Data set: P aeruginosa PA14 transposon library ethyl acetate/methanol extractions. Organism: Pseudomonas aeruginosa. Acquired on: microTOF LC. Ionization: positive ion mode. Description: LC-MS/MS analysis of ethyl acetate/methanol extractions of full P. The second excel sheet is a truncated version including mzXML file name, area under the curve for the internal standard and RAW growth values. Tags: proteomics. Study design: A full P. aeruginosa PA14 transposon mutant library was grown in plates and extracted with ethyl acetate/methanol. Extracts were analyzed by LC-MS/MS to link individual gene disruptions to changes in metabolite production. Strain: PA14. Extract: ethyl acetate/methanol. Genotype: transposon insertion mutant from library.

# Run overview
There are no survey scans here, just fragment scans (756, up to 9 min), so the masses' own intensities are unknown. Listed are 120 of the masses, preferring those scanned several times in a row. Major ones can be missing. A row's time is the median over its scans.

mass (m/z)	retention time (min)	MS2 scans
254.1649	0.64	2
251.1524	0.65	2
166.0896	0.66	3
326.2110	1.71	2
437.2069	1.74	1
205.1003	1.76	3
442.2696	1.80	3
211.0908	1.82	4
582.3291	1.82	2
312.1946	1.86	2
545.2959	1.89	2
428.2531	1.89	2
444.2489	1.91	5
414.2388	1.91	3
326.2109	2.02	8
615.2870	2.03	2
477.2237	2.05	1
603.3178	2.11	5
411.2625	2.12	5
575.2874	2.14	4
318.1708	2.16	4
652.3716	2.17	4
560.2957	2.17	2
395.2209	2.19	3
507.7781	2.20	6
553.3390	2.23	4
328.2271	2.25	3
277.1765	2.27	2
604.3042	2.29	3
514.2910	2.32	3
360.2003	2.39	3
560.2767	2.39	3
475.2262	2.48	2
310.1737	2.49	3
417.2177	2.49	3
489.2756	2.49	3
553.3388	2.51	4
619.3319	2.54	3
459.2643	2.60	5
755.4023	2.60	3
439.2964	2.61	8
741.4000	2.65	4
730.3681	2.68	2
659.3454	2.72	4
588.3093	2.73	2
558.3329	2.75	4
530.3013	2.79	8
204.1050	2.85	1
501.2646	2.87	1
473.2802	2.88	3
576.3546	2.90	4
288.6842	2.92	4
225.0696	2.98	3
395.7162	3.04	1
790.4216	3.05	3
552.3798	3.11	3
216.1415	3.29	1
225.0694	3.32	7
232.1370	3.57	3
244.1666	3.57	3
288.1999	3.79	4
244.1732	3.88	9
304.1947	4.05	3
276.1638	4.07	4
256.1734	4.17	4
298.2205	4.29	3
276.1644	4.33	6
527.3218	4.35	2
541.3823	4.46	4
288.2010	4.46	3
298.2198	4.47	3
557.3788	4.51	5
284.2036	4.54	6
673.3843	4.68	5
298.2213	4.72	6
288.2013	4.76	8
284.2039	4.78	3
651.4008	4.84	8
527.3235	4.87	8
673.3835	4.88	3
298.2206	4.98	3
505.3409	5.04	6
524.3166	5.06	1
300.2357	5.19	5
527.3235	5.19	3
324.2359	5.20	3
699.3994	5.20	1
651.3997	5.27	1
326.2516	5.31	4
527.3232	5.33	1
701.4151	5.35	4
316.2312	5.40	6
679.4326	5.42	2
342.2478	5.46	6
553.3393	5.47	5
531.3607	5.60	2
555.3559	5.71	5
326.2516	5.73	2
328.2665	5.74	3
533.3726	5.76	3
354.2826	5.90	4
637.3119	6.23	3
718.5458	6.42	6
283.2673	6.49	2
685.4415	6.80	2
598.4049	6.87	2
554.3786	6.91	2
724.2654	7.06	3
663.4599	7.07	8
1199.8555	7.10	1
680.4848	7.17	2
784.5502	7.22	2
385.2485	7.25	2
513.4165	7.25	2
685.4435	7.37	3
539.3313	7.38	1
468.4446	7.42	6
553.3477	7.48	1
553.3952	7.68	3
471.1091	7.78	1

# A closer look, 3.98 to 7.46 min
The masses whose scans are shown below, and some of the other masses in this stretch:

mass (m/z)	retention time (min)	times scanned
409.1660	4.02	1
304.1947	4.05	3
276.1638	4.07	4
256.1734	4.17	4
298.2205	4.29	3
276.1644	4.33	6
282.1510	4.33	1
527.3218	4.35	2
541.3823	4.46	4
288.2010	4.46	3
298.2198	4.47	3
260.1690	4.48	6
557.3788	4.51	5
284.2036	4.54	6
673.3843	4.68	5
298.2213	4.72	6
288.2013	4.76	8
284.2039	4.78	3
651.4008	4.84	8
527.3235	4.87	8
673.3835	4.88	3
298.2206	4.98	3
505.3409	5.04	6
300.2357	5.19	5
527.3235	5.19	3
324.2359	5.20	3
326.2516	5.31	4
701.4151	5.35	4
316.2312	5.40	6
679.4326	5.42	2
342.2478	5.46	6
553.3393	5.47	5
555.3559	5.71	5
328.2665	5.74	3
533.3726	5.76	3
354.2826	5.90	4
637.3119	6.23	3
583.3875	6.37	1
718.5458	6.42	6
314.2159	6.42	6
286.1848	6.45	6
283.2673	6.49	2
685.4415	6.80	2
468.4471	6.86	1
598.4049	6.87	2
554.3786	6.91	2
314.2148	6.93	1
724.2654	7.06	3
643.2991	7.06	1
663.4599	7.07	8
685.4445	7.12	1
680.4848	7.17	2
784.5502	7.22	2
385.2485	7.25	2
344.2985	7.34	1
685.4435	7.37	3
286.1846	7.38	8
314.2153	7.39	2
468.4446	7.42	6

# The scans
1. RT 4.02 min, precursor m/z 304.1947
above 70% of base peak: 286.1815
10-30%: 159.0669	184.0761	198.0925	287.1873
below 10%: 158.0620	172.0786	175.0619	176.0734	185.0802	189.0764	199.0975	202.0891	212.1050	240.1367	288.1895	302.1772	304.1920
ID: Neutral losses: H2O to 286.1815. Best ion formula, uncertain: C18H26NO3+.

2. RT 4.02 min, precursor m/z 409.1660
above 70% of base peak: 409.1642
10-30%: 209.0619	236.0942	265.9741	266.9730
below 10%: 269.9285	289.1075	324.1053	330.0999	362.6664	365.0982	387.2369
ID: Composition C22H26NaO6+; not identified further. Another ion of the same compound would help confirm this.

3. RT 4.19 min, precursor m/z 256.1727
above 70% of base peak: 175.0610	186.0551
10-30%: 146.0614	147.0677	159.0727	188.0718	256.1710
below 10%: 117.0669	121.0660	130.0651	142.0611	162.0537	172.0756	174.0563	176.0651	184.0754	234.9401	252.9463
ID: Best ion formula, uncertain: C17H22NO+. This scan alone may not settle the call. Some main peaks are unassigned, so the spectrum may be mixed.

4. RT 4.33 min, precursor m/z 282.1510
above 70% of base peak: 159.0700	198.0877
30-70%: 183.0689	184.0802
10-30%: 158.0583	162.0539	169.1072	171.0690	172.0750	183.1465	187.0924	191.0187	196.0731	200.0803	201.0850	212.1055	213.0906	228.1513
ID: Best ion formula, uncertain: C18H20NO2+. Some main peaks are unassigned, so the spectrum may be mixed.

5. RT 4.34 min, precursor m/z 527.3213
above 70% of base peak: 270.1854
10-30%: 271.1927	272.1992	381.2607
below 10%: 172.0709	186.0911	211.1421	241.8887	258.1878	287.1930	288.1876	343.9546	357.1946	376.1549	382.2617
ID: Neutral losses: C6H10O4 to 381.2607. Fragments: 357.1946 C18H29O7+, 271.1927 C15H27O4+. [M+Na]+ of C26H48O9; a weak lead is Rha-C10-C10, CCCCCCCC(CC(=O)O)OC(=O)CC(CCCCCCC)OC1OC(C)C(O)C(O)C1O or something close to it.

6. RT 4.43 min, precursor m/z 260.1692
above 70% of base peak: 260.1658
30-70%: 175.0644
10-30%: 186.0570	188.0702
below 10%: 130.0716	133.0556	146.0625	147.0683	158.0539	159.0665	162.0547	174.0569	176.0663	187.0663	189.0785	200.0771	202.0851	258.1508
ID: Ion C16H22NO2+, likely [M+H]+ of C16H21NO2; structure open.

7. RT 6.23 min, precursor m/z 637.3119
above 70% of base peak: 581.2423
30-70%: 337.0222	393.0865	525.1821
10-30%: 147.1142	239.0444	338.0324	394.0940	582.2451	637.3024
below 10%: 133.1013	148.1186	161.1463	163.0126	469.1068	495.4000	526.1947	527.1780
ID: Neutral losses: C4H8 to 581.2423. Ion C33H51O8P2+, likely [M+H]+ of C33H50O8P2; structure open. This scan alone may not settle the call.
Structure candidates for C33H50O8P2 [M+H]+, most likely first: 35% CC(C)(C)c1ccc(OP2(=O)OCC3(CO2)COP(=O)(Oc2ccc(C(C)(C)C)cc2C(C)(C)C)OC3)c(C(C)(C)C)c1 | 65% none of these

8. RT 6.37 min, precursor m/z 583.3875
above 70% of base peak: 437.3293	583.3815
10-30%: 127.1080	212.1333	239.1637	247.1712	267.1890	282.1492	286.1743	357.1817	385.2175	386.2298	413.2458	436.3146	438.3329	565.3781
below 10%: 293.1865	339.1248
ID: Neutral losses: H2O to 565.3781, C6H10O4 to 437.3293. Ion C30H56NaO9+, likely [M+Na]+ of C30H56O9; structure open. This scan alone may not settle the call.
Structure candidates for C30H56O9 [M+Na]+, most likely first: 40% CCCCCCCCCC(CC(=O)O)OC(=O)CC(CCCCCCCCC)OC1OC(C)C(O)C(O)C1O | 60% none of these

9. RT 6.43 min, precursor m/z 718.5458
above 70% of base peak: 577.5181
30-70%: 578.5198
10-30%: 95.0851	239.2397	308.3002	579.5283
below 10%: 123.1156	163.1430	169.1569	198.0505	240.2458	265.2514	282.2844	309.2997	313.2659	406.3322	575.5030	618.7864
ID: Neutral losses: C2H8NO4P to 577.5181. Best ion formula, uncertain: C39H77NO8P+. This scan alone may not settle the call.

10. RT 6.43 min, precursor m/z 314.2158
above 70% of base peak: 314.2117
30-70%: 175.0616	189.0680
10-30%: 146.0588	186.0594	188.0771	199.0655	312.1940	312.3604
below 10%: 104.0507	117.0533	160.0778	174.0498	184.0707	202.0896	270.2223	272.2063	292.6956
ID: Neutral losses: C2H2O to 272.2063, CO2 to 270.2223. Best ion formula, uncertain: C20H28NO2+. This scan alone may not settle the call.

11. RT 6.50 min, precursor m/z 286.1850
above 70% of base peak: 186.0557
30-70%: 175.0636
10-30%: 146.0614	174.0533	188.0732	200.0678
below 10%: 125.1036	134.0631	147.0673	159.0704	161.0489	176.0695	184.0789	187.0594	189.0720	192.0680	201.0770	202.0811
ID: Probably not a sample metabolite as such: calcium adduct ion, CaC15H29NNa+.

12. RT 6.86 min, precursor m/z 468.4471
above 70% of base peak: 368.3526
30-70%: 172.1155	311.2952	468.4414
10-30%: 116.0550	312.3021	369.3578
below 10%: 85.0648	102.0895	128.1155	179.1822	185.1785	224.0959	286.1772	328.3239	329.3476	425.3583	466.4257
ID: Fragment formulas: 368.3526 C23H46NO2+, 311.2952 C20H39O2+. [M+H]+ of C29H57NO3; a weak lead is CCCCCCCCCCCCCCCCCC(=O)OCCN1C(C)(C)CC(O)CC1(C)C or something close to it.

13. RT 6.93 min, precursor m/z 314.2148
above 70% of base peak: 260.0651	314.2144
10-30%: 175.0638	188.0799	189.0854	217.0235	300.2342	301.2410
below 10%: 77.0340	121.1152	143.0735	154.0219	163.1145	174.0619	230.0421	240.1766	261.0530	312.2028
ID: Best ion formula, uncertain: C20H28NO2+. This scan alone may not settle the call. Some main peaks are unassigned, so the spectrum may be mixed.

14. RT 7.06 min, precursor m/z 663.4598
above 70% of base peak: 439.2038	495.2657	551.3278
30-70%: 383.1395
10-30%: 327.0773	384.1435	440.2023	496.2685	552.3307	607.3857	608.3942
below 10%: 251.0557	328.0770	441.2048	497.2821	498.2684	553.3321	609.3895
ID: Fragment formulas: 607.3857 C38H56O4P+, 551.3278 C34H48O4P+, 497.2821 C30H42O4P+, 495.2657 C30H40O4P+, 439.2038 C26H32O4P+, 383.1395 C22H24O4P+. Likely Tris(2,4-di-tert-butylphenyl)phosphate, CC(C)(C)c1ccc(OP(=O)(Oc2ccc(C(C)(C)C)cc2C(C)(C)C)Oc2ccc(C(C)(C)C)cc2C(C)(C)C)c(C(C)(C)C)c1 (C42H63O4P, [M+H]+).
Structure candidates for C42H63O4P [M+H]+, most likely first: 85% Tris(2,4-di-tert-butylphenyl)phosphate, CC(C)(C)c1ccc(OP(=O)(Oc2ccc(C(C)(C)C)cc2C(C)(C)C)Oc2ccc(C(C)(C)C)cc2C(C)(C)C)c(C(C)(C)C)c1 | 15% none of these

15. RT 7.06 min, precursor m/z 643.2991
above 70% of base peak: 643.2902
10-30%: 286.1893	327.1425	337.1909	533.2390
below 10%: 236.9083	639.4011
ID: Best ion formula, uncertain: C33H50NaO7P2+. Another ion of the same compound would help confirm this.

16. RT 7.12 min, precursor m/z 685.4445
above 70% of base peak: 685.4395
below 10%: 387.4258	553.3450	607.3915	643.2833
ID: Elutes with scan 14, and the two masses fit one molecule, C42H63O4P, as [M+H]+ there and [M+Na]+ here. That would make the ion C42H63NaO4P+.

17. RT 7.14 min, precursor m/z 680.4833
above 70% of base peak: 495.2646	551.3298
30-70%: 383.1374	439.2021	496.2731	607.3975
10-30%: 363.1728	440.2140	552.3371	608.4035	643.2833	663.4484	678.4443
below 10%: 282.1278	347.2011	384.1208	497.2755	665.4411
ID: Likely Tris(2,4-di-tert-butylphenyl)phosphate, CC(C)(C)c1ccc(OP(=O)(Oc2ccc(C(C)(C)C)cc2C(C)(C)C)Oc2ccc(C(C)(C)C)cc2C(C)(C)C)c(C(C)(C)C)c1 (C42H63O4P, [M+NH4]+).
Structure candidates for C42H63O4P [M+NH4]+, most likely first: 84% Tris(2,4-di-tert-butylphenyl)phosphate, CC(C)(C)c1ccc(OP(=O)(Oc2ccc(C(C)(C)C)cc2C(C)(C)C)Oc2ccc(C(C)(C)C)cc2C(C)(C)C)c(C(C)(C)C)c1 | 16% none of these

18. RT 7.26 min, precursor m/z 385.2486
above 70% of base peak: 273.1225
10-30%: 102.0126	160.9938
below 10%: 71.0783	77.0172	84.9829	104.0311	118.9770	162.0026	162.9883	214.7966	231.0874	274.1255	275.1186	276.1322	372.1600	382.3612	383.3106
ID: Best ion formula, uncertain: C19H37N4S2+.
Structure candidates for C19H36N4S2 [M+H]+, most likely first: 10% 6-(dioctylamino)-1H-1,3,5-triazine-2,4-dithione, CCCCCCCCN(CCCCCCCC)c1nc(=S)[nH]c(=S)[nH]1 | 6% 6-[bis(2-ethylhexyl)amino]-1H-1,3,5-triazine-2,4-dithione, CCCCC(CC)CN(CC(CC)CCCC)c1nc(=S)[nH]c(=S)[nH]1 | 84% none of these

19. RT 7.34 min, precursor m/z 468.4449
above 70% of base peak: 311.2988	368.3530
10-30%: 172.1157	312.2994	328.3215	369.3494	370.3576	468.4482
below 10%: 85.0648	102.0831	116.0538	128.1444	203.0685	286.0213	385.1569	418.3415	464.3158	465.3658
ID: [M+H]+ of C29H57NO3; a weak lead is CCCCCCCCCCCCCCCCCC(=O)OCCN1C(C)(C)CC(O)CC1(C)C or something close to it.

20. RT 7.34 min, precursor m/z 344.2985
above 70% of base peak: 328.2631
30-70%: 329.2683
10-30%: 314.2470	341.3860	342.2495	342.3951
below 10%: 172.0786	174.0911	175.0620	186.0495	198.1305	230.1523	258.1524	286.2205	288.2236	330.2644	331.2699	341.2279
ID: Best ion formula, uncertain: C23H38NO+. This scan alone may not settle the call.

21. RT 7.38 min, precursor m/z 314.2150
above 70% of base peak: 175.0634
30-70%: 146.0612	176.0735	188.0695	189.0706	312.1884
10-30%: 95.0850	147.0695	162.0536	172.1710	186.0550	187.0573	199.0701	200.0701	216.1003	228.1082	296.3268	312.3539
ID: Ion C20H28NO2+, likely [M+H]+ of C20H27NO2; structure open. This scan alone may not settle the call.
Structure candidates for C20H27NO2 [M+H]+, most likely first: 18% 1-hydroxy-2-[(Z)-undec-4-enyl]quinolin-4-one, CCCCCCC=CCCCc1cc(=O)c2ccccc2n1O | 3% CCCCCCC=CCCCc1[nH]c2ccccc2c(=O)c1O (in silico) | 79% none of these

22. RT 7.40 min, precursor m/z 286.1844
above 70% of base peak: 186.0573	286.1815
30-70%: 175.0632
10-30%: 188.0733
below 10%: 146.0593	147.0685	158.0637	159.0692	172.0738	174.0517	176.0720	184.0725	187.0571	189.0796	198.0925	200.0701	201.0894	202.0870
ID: Probably not a sample metabolite as such: calcium adduct ion, CaC15H29NNa+.

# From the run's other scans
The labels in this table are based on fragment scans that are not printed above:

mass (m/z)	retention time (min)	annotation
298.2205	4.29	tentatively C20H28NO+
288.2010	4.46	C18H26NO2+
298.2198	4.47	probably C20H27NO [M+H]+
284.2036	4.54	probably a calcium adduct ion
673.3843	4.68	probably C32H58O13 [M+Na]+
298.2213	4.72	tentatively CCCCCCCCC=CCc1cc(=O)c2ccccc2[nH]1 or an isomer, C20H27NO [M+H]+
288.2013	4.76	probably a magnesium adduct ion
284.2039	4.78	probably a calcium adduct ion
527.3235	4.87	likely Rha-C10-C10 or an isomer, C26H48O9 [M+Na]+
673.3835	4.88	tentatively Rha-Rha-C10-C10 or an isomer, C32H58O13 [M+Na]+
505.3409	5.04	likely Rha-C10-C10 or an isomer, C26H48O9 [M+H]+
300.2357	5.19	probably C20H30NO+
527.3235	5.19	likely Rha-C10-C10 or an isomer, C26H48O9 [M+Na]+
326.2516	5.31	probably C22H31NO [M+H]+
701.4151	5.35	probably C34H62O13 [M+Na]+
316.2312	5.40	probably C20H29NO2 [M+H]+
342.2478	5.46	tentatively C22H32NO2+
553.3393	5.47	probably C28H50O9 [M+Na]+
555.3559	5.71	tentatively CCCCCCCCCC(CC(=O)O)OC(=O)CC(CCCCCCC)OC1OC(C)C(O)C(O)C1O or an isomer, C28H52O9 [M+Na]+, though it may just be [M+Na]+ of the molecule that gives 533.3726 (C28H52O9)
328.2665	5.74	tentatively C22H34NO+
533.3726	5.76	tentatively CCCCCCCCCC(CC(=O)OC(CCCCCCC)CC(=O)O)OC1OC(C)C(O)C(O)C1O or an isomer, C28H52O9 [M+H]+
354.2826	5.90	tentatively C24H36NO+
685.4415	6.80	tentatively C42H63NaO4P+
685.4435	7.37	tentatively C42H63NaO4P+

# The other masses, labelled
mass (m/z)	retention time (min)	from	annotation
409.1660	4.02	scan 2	probably C22H26NaO6+
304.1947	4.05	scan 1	tentatively C18H26NO3+
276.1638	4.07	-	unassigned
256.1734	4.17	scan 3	tentatively C17H22NO+ (the spectrum may be mixed)
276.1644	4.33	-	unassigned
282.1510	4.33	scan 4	tentatively C18H20NO2+ (the spectrum may be mixed)
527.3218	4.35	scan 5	tentatively Rha-C10-C10 or an isomer, C26H48O9 [M+Na]+
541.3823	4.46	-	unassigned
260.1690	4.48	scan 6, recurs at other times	probably C16H21NO2 [M+H]+ (perhaps background, or a peak's tail)
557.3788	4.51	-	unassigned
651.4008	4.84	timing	probably [M+H]+ of the molecule that gives 673.3835 (tentatively Rha-Rha-C10-C10 or an isomer)
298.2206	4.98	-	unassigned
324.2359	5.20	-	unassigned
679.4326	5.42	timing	probably [M+H]+ of the molecule that gives 701.4151 (C34H62O13)
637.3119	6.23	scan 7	probably C33H50O8P2 [M+H]+
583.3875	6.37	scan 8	probably C30H56O9 [M+Na]+
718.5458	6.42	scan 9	tentatively C39H77NO8P+
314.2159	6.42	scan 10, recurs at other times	tentatively C20H28NO2+ (perhaps background, or a peak's tail)
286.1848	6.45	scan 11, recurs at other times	probably a calcium adduct ion (perhaps background, or a peak's tail)
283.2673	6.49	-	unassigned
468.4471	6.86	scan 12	tentatively CCCCCCCCCCCCCCCCCC(=O)OCCN1C(C)(C)CC(O)CC1(C)C or an isomer, C29H57NO3 [M+H]+, usually a lab contaminant
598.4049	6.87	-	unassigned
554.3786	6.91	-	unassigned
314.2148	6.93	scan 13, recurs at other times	tentatively C20H28NO2+ (the spectrum may be mixed) (perhaps background, or a peak's tail)
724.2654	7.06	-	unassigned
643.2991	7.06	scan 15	tentatively C33H50NaO7P2+
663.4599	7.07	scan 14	likely Tris(2,4-di-tert-butylphenyl)phosphate, C42H63O4P [M+H]+, usually a lab contaminant
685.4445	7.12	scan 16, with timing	probably [M+Na]+ of the molecule that gives 663.4599 (likely Tris(2,4-di-tert-butylphenyl)phosphate), usually a lab contaminant
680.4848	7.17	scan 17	likely Tris(2,4-di-tert-butylphenyl)phosphate, C42H63O4P [M+NH4]+, usually a lab contaminant
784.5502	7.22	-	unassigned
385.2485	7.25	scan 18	tentatively C19H37N4S2+
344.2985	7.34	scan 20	tentatively C23H38NO+
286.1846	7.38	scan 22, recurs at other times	probably a calcium adduct ion (perhaps background, or a peak's tail)
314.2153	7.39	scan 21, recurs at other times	probably C20H27NO2 [M+H]+ (perhaps background, or a peak's tail)
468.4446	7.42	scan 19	tentatively CCCCCCCCCCCCCCCCCC(=O)OCCN1C(C)(C)CC(O)CC1(C)C or an isomer, C29H57NO3 [M+H]+, usually a lab contaminant

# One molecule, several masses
- At 4.88 min, 2 masses probably come from one molecule, tentatively Rha-Rha-C10-C10 or an isomer (C32H58O13): 673.3835 [M+Na]+ and 651.4008 [M+H]+.
- At 5.35 min, 2 masses probably come from one molecule, C34H62O13: 701.4151 [M+Na]+ and 679.4326 [M+H]+.
- At 7.07 min, 2 masses probably come from one molecule, likely Tris(2,4-di-tert-butylphenyl)phosphate (C42H63O4P), usually a lab contaminant: 663.4599 [M+H]+ and 685.4445 [M+Na]+.